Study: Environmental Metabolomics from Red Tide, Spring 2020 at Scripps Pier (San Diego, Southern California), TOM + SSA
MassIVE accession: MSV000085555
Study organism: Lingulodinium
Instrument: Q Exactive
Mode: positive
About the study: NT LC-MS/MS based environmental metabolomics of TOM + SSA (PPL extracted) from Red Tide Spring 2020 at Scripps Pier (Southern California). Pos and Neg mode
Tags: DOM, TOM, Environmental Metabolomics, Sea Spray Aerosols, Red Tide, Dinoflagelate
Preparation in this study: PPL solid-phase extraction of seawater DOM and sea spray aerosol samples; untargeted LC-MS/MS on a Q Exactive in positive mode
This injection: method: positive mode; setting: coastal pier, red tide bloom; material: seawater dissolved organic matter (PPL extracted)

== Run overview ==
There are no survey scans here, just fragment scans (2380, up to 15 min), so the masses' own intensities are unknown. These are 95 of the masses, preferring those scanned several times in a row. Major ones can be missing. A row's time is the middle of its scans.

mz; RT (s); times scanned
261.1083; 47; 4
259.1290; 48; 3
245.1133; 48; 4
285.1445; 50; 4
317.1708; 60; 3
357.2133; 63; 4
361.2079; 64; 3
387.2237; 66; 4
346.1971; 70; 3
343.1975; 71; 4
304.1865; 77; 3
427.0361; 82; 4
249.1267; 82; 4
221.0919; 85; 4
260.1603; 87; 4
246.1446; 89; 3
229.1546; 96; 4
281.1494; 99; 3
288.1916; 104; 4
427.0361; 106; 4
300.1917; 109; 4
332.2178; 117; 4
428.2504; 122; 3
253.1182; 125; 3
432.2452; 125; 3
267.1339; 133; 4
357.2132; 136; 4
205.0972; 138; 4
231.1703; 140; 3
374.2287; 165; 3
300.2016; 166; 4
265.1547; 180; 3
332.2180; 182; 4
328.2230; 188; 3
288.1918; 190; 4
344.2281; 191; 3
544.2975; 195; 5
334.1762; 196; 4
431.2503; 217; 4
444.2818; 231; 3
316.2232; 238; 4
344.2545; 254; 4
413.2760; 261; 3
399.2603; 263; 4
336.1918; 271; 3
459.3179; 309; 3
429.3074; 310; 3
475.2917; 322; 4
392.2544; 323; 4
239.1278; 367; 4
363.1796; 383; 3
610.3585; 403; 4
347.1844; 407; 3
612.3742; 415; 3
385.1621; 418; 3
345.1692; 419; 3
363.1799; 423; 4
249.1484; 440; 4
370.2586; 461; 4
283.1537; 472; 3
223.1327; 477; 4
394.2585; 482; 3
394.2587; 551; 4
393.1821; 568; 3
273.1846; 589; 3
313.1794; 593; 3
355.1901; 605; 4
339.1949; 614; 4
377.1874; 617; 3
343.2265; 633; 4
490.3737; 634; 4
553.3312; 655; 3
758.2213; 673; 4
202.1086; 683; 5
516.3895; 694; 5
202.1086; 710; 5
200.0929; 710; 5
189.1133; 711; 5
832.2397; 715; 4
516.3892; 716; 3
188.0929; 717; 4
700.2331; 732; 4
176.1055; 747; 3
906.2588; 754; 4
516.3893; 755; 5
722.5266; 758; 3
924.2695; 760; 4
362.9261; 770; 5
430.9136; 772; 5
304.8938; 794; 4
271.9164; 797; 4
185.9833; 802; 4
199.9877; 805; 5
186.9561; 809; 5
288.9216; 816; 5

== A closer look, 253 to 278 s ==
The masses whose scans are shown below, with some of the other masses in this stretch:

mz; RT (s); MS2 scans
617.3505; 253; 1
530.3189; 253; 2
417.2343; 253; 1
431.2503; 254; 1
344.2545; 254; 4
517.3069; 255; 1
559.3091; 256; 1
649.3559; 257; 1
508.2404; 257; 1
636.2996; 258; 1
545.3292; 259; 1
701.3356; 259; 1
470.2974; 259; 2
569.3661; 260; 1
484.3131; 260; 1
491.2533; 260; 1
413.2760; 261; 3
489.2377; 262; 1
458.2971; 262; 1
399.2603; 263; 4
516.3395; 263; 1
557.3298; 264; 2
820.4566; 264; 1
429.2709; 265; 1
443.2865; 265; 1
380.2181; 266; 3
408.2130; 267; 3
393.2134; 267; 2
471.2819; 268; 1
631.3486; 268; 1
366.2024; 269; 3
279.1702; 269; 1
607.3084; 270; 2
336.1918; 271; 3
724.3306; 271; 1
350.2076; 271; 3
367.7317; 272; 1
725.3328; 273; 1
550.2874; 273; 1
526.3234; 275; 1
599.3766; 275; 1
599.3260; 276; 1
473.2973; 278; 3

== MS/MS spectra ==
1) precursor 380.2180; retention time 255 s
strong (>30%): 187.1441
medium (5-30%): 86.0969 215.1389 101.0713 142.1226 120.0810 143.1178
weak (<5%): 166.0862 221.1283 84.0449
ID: Ion C19H30N3O5+, likely [M+H]+ of C19H29N3O5; structure open.
Possible structures for C19H29N3O5 [M+H]+ (probability): Thr-Ile-Phe, CCC(C)C(NC(=O)C(N)C(C)O)C(=O)NC(Cc1ccccc1)C(=O)O (0.44) | Thr-Leu-Phe, CC(C)CC(NC(=O)C(N)C(C)O)C(=O)NC(Cc1ccccc1)C(=O)O (0.07) | something else (0.49)
Annotated peaks: 221.1283 C12H17N2O2+ | 215.1389 C10H19N2O3+ | 187.1441 C9H19N2O2+ | 166.0862 C9H12NO2+ | 143.1178 C7H15N2O+ | 142.1226 C8H16NO+ | 101.0713 C4H9N2O+ | 86.0969 C5H12N+

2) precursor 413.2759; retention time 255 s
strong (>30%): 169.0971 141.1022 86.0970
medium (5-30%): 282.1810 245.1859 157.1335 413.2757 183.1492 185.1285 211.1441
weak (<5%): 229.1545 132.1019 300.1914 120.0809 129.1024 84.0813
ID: Ion C20H37N4O5+, likely [M+H]+ of C20H36N4O5; structure open.
Annotated peaks: 413.2757 precursor | 282.1810 C14H24N3O3+ | 245.1859 C12H25N2O3+ | 229.1545 C11H21N2O3+ | 211.1441 C11H19N2O2+ | 185.1285 C9H17N2O2+ | 183.1492 C10H19N2O+ | 169.0971 C8H13N2O2+ | 157.1335 C8H17N2O+ | 141.1022 C7H13N2O+ | 86.0970 C5H12N+

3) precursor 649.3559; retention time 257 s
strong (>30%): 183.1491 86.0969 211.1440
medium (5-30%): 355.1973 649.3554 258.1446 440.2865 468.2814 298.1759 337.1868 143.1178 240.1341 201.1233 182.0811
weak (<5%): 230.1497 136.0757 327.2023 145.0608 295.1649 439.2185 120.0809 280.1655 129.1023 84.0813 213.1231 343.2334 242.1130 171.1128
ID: Ion C31H49N6O9+, likely [M+H]+ of C31H48N6O9; structure open. Class: Polypeptides.
Annotated peaks: 649.3554 precursor | 468.2814 C22H38N5O6+ | 298.1759 C14H24N3O4+ | 258.1446 C11H20N3O4+ | 240.1341 C11H18N3O3+ | 230.1497 C10H20N3O3+ | 211.1440 C11H19N2O2+ | 201.1233 C9H17N2O3+ | 183.1491 C10H19N2O+ | 182.0811 C9H12NO3+ | 143.1178 C7H15N2O+ | 136.0757 C8H10NO+ | 86.0969 C5H12N+

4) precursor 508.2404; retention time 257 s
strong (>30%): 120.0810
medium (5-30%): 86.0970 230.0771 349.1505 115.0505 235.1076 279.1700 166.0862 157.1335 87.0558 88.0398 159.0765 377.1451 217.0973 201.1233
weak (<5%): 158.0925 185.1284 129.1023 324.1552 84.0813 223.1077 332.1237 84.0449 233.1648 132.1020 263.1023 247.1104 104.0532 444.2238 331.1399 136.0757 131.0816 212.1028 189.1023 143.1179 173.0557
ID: Ion C23H34N5O8+, likely [M+H]+ of C23H33N5O8; structure open.
Annotated peaks: 377.1451 C17H21N4O6+ | 349.1505 C16H21N4O5+ | 324.1552 C15H22N3O5+ | 279.1700 C15H23N2O3+ | 235.1076 C12H15N2O3+ | 230.0771 C8H12N3O5+ | 217.0973 C12H13N2O2+ | 201.1233 C9H17N2O3+ | 185.1284 C9H17N2O2+ | 166.0862 C9H12NO2+ | 159.0765 C6H11N2O3+ | 158.0925 C6H12N3O2+ | 157.1335 C8H17N2O+ | 115.0505 C4H7N2O2+ | 88.0398 C3H6NO2+ | 87.0558 C3H7N2O+ | 86.0970 C5H12N+

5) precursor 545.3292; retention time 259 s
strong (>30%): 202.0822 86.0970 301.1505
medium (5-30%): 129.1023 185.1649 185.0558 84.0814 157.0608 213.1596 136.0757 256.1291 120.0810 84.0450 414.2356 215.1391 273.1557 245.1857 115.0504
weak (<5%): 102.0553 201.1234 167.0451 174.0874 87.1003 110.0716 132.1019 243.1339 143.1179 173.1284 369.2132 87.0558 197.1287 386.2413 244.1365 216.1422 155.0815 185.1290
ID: Ion C24H45N6O8+, likely [M+H]+ of C24H44N6O8; structure open.
Annotated peaks: 414.2356 C18H32N5O6+ | 301.1505 C12H21N4O5+ | 273.1557 C11H21N4O4+ | 256.1291 C11H18N3O4+ | 245.1857 C12H25N2O3+ | 243.1339 C11H19N2O4+ | 215.1391 C10H19N2O3+ | 213.1596 C11H21N2O2+ | 202.0822 C7H12N3O4+ | 201.1234 C9H17N2O3+ | 185.1649 C10H21N2O+ | 185.0558 C7H9N2O4+ | 174.0874 C6H12N3O3+ | 167.0451 C7H7N2O3+ | 157.0608 C6H9N2O3+ | 143.1179 C7H15N2O+ | 136.0757 C8H10NO+ | 132.1019 C6H14NO2+ | 115.0504 C4H7N2O2+ | 110.0716 C5H8N3+ | 102.0553 C4H8NO2+ | 86.0970 C5H12N+ | 84.0814 C5H10N+ | 84.0450 C4H6NO+

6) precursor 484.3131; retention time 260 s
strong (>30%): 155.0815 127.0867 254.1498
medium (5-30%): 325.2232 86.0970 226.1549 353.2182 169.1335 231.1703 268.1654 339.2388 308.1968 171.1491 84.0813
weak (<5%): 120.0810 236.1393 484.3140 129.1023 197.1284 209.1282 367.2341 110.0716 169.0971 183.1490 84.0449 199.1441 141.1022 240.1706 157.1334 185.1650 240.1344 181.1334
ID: Ion C23H42N5O6+, likely [M+H]+ of C23H41N5O6; structure open.
Possible structures for C23H41N5O6 [M+H]+ (probability): CCC(C)C(NC(=O)C(NC(=O)C(NC(=O)C1CCCN1C(=O)CN)C(C)C)C(C)C)C(=O)O (in silico) (0.07) | CC(C)CC(NC(=O)C(NC(=O)C(NC(=O)C1CCCN1C(=O)CN)C(C)C)C(C)C)C(=O)O (in silico) (0.05) | something else (0.88)
Annotated peaks: 484.3140 precursor | 353.2182 C17H29N4O4+ | 339.2388 C17H31N4O3+ | 325.2232 C16H29N4O3+ | 308.1968 C16H26N3O3+ | 268.1654 C13H22N3O3+ | 254.1498 C12H20N3O3+ | 236.1393 C12H18N3O2+ | 231.1703 C11H23N2O3+ | 226.1549 C11H20N3O2+ | 197.1284 C10H17N2O2+ | 171.1491 C9H19N2O+ | 169.1335 C9H17N2O+ | 155.0815 C7H11N2O2+ | 127.0867 C6H11N2O+ | 86.0970 C5H12N+ | 84.0813 C5H10N+

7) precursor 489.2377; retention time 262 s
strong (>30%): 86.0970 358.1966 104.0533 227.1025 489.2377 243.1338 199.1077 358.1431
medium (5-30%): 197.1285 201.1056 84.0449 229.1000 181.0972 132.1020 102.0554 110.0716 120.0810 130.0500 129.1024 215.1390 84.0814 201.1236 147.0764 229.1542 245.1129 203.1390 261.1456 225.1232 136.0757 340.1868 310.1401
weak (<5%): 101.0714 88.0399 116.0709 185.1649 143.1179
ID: Ion C21H37N4O7S+, likely [M+H]+ of C21H36N4O7S; structure open.
Annotated peaks: 489.2377 precursor | 358.1966 C16H28N3O6+ | 358.1431 C15H24N3O5S+ | 340.1868 C16H26N3O5+ | 310.1401 C14H20N3O5+ | 261.1456 C11H21N2O5+ | 245.1129 C10H17N2O5+ | 243.1338 C11H19N2O4+ | 229.1542 C11H21N2O3+ | 229.1000 C10H17N2O2S+ | 227.1025 C10H15N2O4+ | 225.1232 C11H17N2O3+ | 215.1390 C10H19N2O3+ | 203.1390 C9H19N2O3+ | 201.1236 C9H17N2O3+ | 201.1056 C9H17N2OS+ | 199.1077 C9H15N2O3+ | 197.1285 C10H17N2O2+ | 185.1649 C10H21N2O+ | 181.0972 C9H13N2O2+ | 147.0764 C5H11N2O3+ | 143.1179 C7H15N2O+ | 136.0757 C8H10NO+ | 132.1020 C6H14NO2+ | 130.0500 C5H8NO3+ | 116.0709 C5H10NO2+ | 110.0716 C5H8N3+ | 104.0533 C4H10NS+ | 102.0554 C4H8NO2+ | 101.0714 C4H9N2O+ | 88.0399 C3H6NO2+ | 86.0970 C5H12N+ | 84.0814 C5H10N+ | 84.0449 C4H6NO+

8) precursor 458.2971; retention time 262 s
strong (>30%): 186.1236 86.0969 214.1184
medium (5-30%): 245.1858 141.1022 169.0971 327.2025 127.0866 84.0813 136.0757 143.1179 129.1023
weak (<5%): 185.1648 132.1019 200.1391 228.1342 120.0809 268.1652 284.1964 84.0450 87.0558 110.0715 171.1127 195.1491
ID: Ion C21H40N5O6+, likely [M+H]+ of C21H39N5O6; structure open.
Annotated peaks: 327.2025 C15H27N4O4+ | 245.1858 C12H25N2O3+ | 214.1184 C9H16N3O3+ | 200.1391 C9H18N3O2+ | 186.1236 C8H16N3O2+ | 185.1648 C10H21N2O+ | 169.0971 C8H13N2O2+ | 143.1179 C7H15N2O+ | 141.1022 C7H13N2O+ | 136.0757 C8H10NO+ | 132.1019 C6H14NO2+ | 127.0866 C6H11N2O+ | 86.0969 C5H12N+ | 84.0813 C5H10N+

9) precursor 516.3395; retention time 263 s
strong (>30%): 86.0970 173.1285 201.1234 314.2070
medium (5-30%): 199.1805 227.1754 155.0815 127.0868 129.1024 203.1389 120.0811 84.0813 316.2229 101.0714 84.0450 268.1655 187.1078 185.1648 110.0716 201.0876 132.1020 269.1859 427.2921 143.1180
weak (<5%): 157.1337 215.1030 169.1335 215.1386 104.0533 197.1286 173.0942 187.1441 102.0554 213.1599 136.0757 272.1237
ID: Ion C24H46N5O7+, likely [M+H]+ of C24H45N5O7; structure open. Class: Carboxylic acids and derivatives.
Annotated peaks: 427.2921 C21H39N4O5+ | 316.2229 C15H30N3O4+ | 314.2070 C15H28N3O4+ | 269.1859 C14H25N2O3+ | 268.1655 C13H22N3O3+ | 227.1754 C12H23N2O2+ | 215.1386 C10H19N2O3+ | 215.1030 C9H15N2O4+ | 203.1389 C9H19N2O3+ | 201.1234 C9H17N2O3+ | 201.0876 C8H13N2O4+ | 199.1805 C11H23N2O+ | 197.1286 C10H17N2O2+ | 187.1441 C9H19N2O2+ | 187.1078 C8H15N2O3+ | 185.1648 C10H21N2O+ | 173.1285 C8H17N2O2+ | 169.1335 C9H17N2O+ | 157.1337 C8H17N2O+ | 155.0815 C7H11N2O2+ | 143.1180 C7H15N2O+ | 132.1020 C6H14NO2+ | 127.0868 C6H11N2O+ | 110.0716 C5H8N3+ | 101.0714 C4H9N2O+ | 86.0970 C5H12N+ | 84.0813 C5H10N+ | 84.0450 C4H6NO+

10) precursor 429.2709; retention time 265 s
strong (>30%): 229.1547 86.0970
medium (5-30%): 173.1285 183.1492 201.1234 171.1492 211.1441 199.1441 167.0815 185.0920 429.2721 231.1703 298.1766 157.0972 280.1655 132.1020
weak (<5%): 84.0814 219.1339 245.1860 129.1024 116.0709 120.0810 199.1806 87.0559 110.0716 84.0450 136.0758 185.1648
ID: Ion C20H37N4O6+, likely [M+H]+ of C20H36N4O6; structure open.
Annotated peaks: 429.2721 precursor | 298.1766 C14H24N3O4+ | 280.1655 C14H22N3O3+ | 231.1703 C11H23N2O3+ | 229.1547 C11H21N2O3+ | 211.1441 C11H19N2O2+ | 201.1234 C9H17N2O3+ | 199.1441 C10H19N2O2+ | 185.0920 C8H13N2O3+ | 183.1492 C10H19N2O+ | 173.1285 C8H17N2O2+ | 171.1492 C9H19N2O+ | 167.0815 C8H11N2O2+ | 157.0972 C7H13N2O2+ | 132.1020 C6H14NO2+ | 86.0970 C5H12N+ | 84.0814 C5H10N+

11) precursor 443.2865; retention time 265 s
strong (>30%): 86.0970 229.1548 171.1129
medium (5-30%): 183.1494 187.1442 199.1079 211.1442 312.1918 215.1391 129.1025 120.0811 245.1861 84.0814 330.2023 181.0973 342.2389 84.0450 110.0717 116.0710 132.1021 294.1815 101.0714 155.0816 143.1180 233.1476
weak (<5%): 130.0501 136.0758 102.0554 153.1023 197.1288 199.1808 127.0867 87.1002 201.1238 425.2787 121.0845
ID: Ion C21H39N4O6+, likely [M+H]+ of C21H38N4O6; structure open.
Annotated peaks: 342.2389 C17H32N3O4+ | 330.2023 C15H28N3O5+ | 312.1918 C15H26N3O4+ | 294.1815 C15H24N3O3+ | 245.1861 C12H25N2O3+ | 229.1548 C11H21N2O3+ | 215.1391 C10H19N2O3+ | 211.1442 C11H19N2O2+ | 199.1079 C9H15N2O3+ | 187.1442 C9H19N2O2+ | 183.1494 C10H19N2O+ | 181.0973 C9H13N2O2+ | 171.1129 C8H15N2O2+ | 155.0816 C7H11N2O2+ | 143.1180 C7H15N2O+ | 132.1021 C6H14NO2+ | 116.0710 C5H10NO2+ | 110.0717 C5H8N3+ | 101.0714 C4H9N2O+ | 86.0970 C5H12N+ | 84.0814 C5H10N+ | 84.0450 C4H6NO+

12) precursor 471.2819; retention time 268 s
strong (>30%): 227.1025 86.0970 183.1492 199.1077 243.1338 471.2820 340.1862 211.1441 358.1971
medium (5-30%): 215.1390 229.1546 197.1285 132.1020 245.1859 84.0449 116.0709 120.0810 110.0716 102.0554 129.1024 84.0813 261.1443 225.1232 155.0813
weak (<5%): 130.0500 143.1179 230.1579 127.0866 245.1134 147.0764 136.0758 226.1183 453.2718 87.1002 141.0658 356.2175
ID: Ion C22H39N4O7+, likely [M+H]+ of C22H38N4O7; structure open.
Annotated peaks: 471.2820 precursor | 358.1971 C16H28N3O6+ | 340.1862 C16H26N3O5+ | 261.1443 C11H21N2O5+ | 245.1859 C12H25N2O3+ | 243.1338 C11H19N2O4+ | 229.1546 C11H21N2O3+ | 227.1025 C10H15N2O4+ | 225.1232 C11H17N2O3+ | 215.1390 C10H19N2O3+ | 211.1441 C11H19N2O2+ | 199.1077 C9H15N2O3+ | 197.1285 C10H17N2O2+ | 183.1492 C10H19N2O+ | 155.0813 C7H11N2O2+ | 132.1020 C6H14NO2+ | 116.0709 C5H10NO2+ | 110.0716 C5H8N3+ | 102.0554 C4H8NO2+ | 86.0970 C5H12N+ | 84.0813 C5H10N+ | 84.0449 C4H6NO+

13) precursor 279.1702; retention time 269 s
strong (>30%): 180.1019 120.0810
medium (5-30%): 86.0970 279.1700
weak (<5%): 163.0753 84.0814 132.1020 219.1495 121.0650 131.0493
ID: Ion C15H23N2O3+, likely [M+H]+ of C15H22N2O3; structure open.
Possible structures for C15H22N2O3 [M+H]+ (probability): COC(=O)C(Cc1ccccc1)NC(=O)C(N)C(C)C (0.19) | something else (0.81)
Annotated peaks: 279.1700 precursor | 180.1019 C10H14NO2+ | 86.0970 C5H12N+

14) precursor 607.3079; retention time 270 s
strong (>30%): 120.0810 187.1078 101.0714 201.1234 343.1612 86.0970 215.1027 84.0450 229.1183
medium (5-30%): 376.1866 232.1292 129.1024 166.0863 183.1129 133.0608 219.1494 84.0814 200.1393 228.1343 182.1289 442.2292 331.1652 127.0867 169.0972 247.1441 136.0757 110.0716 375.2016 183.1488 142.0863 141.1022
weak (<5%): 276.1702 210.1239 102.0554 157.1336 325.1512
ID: Ion C28H43N6O9+, likely [M+H]+ of C28H42N6O9; structure open. Class: Carboxylic acids and derivatives.
Annotated peaks: 442.2292 C19H32N5O7+ | 376.1866 C19H26N3O5+ | 375.2016 C18H31O8+ | 343.1612 C14H23N4O6+ | 331.1652 C18H23N2O4+ | 276.1702 C15H22N3O2+ | 247.1441 C14H19N2O2+ | 232.1292 C9H18N3O4+ | 229.1183 C10H17N2O4+ | 228.1343 C10H18N3O3+ | 219.1494 C13H19N2O+ | 215.1027 C9H15N2O4+ | 210.1239 C10H16N3O2+ | 201.1234 C9H17N2O3+ | 200.1393 C9H18N3O2+ | 187.1078 C8H15N2O3+ | 183.1488 C10H19N2O+ | 183.1129 C9H15N2O2+ | 182.1289 C9H16N3O+ | 169.0972 C8H13N2O2+ | 166.0863 C9H12NO2+ | 142.0863 C7H12NO2+ | 141.1022 C7H13N2O+ | 136.0757 C8H10NO+ | 133.0608 C4H9N2O3+ | 127.0867 C6H11N2O+ | 110.0716 C5H8N3+ | 101.0714 C4H9N2O+ | 86.0970 C5H12N+ | 84.0814 C5H10N+ | 84.0450 C4H6NO+

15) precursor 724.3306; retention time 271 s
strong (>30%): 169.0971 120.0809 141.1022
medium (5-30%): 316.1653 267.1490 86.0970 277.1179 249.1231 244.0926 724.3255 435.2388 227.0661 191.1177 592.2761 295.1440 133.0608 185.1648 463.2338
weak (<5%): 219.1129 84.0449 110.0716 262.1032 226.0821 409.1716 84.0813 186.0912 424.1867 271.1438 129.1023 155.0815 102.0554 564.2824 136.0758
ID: Ion C35H46N7O10+, likely [M+H]+ of C35H45N7O10; structure open.
Possible structures for C35H45N7O10 [M+H]+ (probability): CC(NC(=O)C1CCCN1)C(=O)NC(Cc1ccccc1)C(=O)NC(Cc1ccccc1)C(=O)NC(CCC(=O)O)C(=O)NC(CC(N)=O)C(=O)O (in silico) (0.21) | something else (0.79)
Annotated peaks: 724.3255 precursor | 592.2761 C31H38N5O7+ | 316.1653 C17H22N3O3+ | 295.1440 C18H19N2O2+ | 277.1179 C14H17N2O4+ | 267.1490 C17H19N2O+ | 249.1231 C13H17N2O3+ | 244.0926 C9H14N3O5+ | 227.0661 C9H11N2O5+ | 219.1129 C12H15N2O2+ | 191.1177 C11H15N2O+ | 185.1648 C10H21N2O+ | 169.0971 C8H13N2O2+ | 141.1022 C7H13N2O+ | 133.0608 C4H9N2O3+ | 86.0970 C5H12N+

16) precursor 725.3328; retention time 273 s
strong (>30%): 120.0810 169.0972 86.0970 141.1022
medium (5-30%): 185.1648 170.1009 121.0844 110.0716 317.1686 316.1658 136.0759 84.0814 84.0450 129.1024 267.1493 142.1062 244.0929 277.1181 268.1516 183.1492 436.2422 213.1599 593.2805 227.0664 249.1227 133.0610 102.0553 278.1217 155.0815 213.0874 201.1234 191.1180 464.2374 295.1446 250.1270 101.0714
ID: Ion C35H46N7O10+, likely [M+H]+ of C35H45N7O10; structure open. The selected precursor is its M+1 isotope peak.

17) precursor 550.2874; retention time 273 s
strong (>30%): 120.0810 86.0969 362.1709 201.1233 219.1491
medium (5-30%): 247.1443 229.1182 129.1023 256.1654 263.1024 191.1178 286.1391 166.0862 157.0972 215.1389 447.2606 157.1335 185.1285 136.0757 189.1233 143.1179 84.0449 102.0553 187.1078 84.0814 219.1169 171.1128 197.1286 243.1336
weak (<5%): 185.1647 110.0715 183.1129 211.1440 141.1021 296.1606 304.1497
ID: Ion C26H40N5O8+, likely [M+H]+ of C26H39N5O8; structure open. Class: Polypeptides.
Annotated peaks: 447.2606 C23H35N4O5+ | 362.1709 C18H24N3O5+ | 286.1391 C12H20N3O5+ | 263.1024 C13H15N2O4+ | 256.1654 C12H22N3O3+ | 247.1443 C14H19N2O2+ | 243.1336 C11H19N2O4+ | 229.1182 C10H17N2O4+ | 219.1491 C13H19N2O+ | 219.1169 C17H15+ | 215.1389 C10H19N2O3+ | 201.1233 C9H17N2O3+ | 197.1286 C10H17N2O2+ | 191.1178 C11H15N2O+ | 189.1233 C8H17N2O3+ | 187.1078 C8H15N2O3+ | 185.1647 C10H21N2O+ | 185.1285 C9H17N2O2+ | 183.1129 C9H15N2O2+ | 171.1128 C8H15N2O2+ | 166.0862 C9H12NO2+ | 157.1335 C8H17N2O+ | 157.0972 C7H13N2O2+ | 143.1179 C7H15N2O+ | 136.0757 C8H10NO+ | 110.0715 C5H8N3+ | 102.0553 C4H8NO2+ | 86.0969 C5H12N+ | 84.0814 C5H10N+ | 84.0449 C4H6NO+

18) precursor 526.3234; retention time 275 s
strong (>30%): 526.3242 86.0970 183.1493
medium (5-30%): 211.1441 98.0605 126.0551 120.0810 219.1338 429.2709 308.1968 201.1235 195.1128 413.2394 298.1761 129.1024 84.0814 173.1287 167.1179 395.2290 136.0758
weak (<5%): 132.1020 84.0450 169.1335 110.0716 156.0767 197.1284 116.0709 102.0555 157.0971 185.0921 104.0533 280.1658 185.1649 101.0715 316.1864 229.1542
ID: Ion C25H44N5O7+, likely [M+H]+ of C25H43N5O7; structure open. Class: Polypeptides.
Annotated peaks: 526.3242 precursor | 429.2709 C20H37N4O6+ | 413.2394 C19H33N4O6+ | 395.2290 C19H31N4O5+ | 308.1968 C16H26N3O3+ | 298.1761 C14H24N3O4+ | 219.1338 C9H19N2O4+ | 211.1441 C11H19N2O2+ | 201.1235 C9H17N2O3+ | 197.1284 C10H17N2O2+ | 195.1128 C10H15N2O2+ | 183.1493 C10H19N2O+ | 173.1287 C8H17N2O2+ | 169.1335 C9H17N2O+ | 167.1179 C9H15N2O+ | 156.0767 C6H10N3O2+ | 136.0758 C8H10NO+ | 132.1020 C6H14NO2+ | 126.0551 C6H8NO2+ | 116.0709 C5H10NO2+ | 110.0716 C5H8N3+ | 98.0605 C5H8NO+ | 86.0970 C5H12N+ | 84.0814 C5H10N+ | 84.0450 C4H6NO+

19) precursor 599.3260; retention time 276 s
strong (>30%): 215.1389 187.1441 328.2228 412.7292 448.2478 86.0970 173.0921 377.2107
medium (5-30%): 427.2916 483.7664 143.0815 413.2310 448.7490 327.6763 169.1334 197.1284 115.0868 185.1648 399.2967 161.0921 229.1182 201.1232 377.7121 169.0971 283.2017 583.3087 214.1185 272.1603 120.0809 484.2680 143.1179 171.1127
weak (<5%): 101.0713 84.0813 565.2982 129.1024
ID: By mass alone: 173.0921 C7H13N2O3+, 171.1127 C8H15N2O2+, 169.1334 C9H17N2O+, 169.0971 C8H13N2O2+, 161.0921 C6H13N2O3+, 143.1179 C7H15N2O+, 143.0815 C6H11N2O2+, 115.0868 C5H11N2O+, 86.0970 C5H12N+.

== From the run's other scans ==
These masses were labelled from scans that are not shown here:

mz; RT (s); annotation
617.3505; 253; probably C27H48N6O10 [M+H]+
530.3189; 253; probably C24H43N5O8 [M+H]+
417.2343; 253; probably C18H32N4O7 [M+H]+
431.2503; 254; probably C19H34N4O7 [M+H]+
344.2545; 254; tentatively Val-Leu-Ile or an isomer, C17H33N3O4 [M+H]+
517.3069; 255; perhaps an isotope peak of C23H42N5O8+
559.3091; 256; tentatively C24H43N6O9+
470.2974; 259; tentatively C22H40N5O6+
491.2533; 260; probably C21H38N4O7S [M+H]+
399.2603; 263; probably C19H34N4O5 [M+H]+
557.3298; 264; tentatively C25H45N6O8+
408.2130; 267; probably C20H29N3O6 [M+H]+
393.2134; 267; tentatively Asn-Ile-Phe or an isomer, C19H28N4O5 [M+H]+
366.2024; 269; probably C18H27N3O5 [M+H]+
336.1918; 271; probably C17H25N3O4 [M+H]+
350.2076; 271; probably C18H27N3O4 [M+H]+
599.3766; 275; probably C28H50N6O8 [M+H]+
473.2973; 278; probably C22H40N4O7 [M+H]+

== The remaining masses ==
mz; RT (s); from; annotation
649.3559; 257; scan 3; probably C31H48N6O9 [M+H]+
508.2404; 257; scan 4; probably C23H33N5O8 [M+H]+
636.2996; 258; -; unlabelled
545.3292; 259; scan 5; probably C24H44N6O8 [M+H]+
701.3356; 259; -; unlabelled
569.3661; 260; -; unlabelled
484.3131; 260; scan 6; probably C23H41N5O6 [M+H]+
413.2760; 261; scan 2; probably C20H36N4O5 [M+H]+
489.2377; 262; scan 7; probably C21H36N4O7S [M+H]+
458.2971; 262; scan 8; probably C21H39N5O6 [M+H]+
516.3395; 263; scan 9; probably C24H45N5O7 [M+H]+
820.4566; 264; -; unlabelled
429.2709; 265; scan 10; probably C20H36N4O6 [M+H]+
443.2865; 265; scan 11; probably C21H38N4O6 [M+H]+
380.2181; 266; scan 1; probably C19H29N3O5 [M+H]+
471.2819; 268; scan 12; probably C22H38N4O7 [M+H]+
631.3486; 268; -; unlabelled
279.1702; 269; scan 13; probably C15H22N2O3 [M+H]+
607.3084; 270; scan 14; probably C28H42N6O9 [M+H]+
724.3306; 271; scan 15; probably C35H45N7O10 [M+H]+
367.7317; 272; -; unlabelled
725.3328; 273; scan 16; perhaps an isotope peak of C35H46N7O10+
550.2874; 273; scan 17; probably C26H39N5O8 [M+H]+
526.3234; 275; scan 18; probably C25H43N5O7 [M+H]+
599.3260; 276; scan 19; unlabelled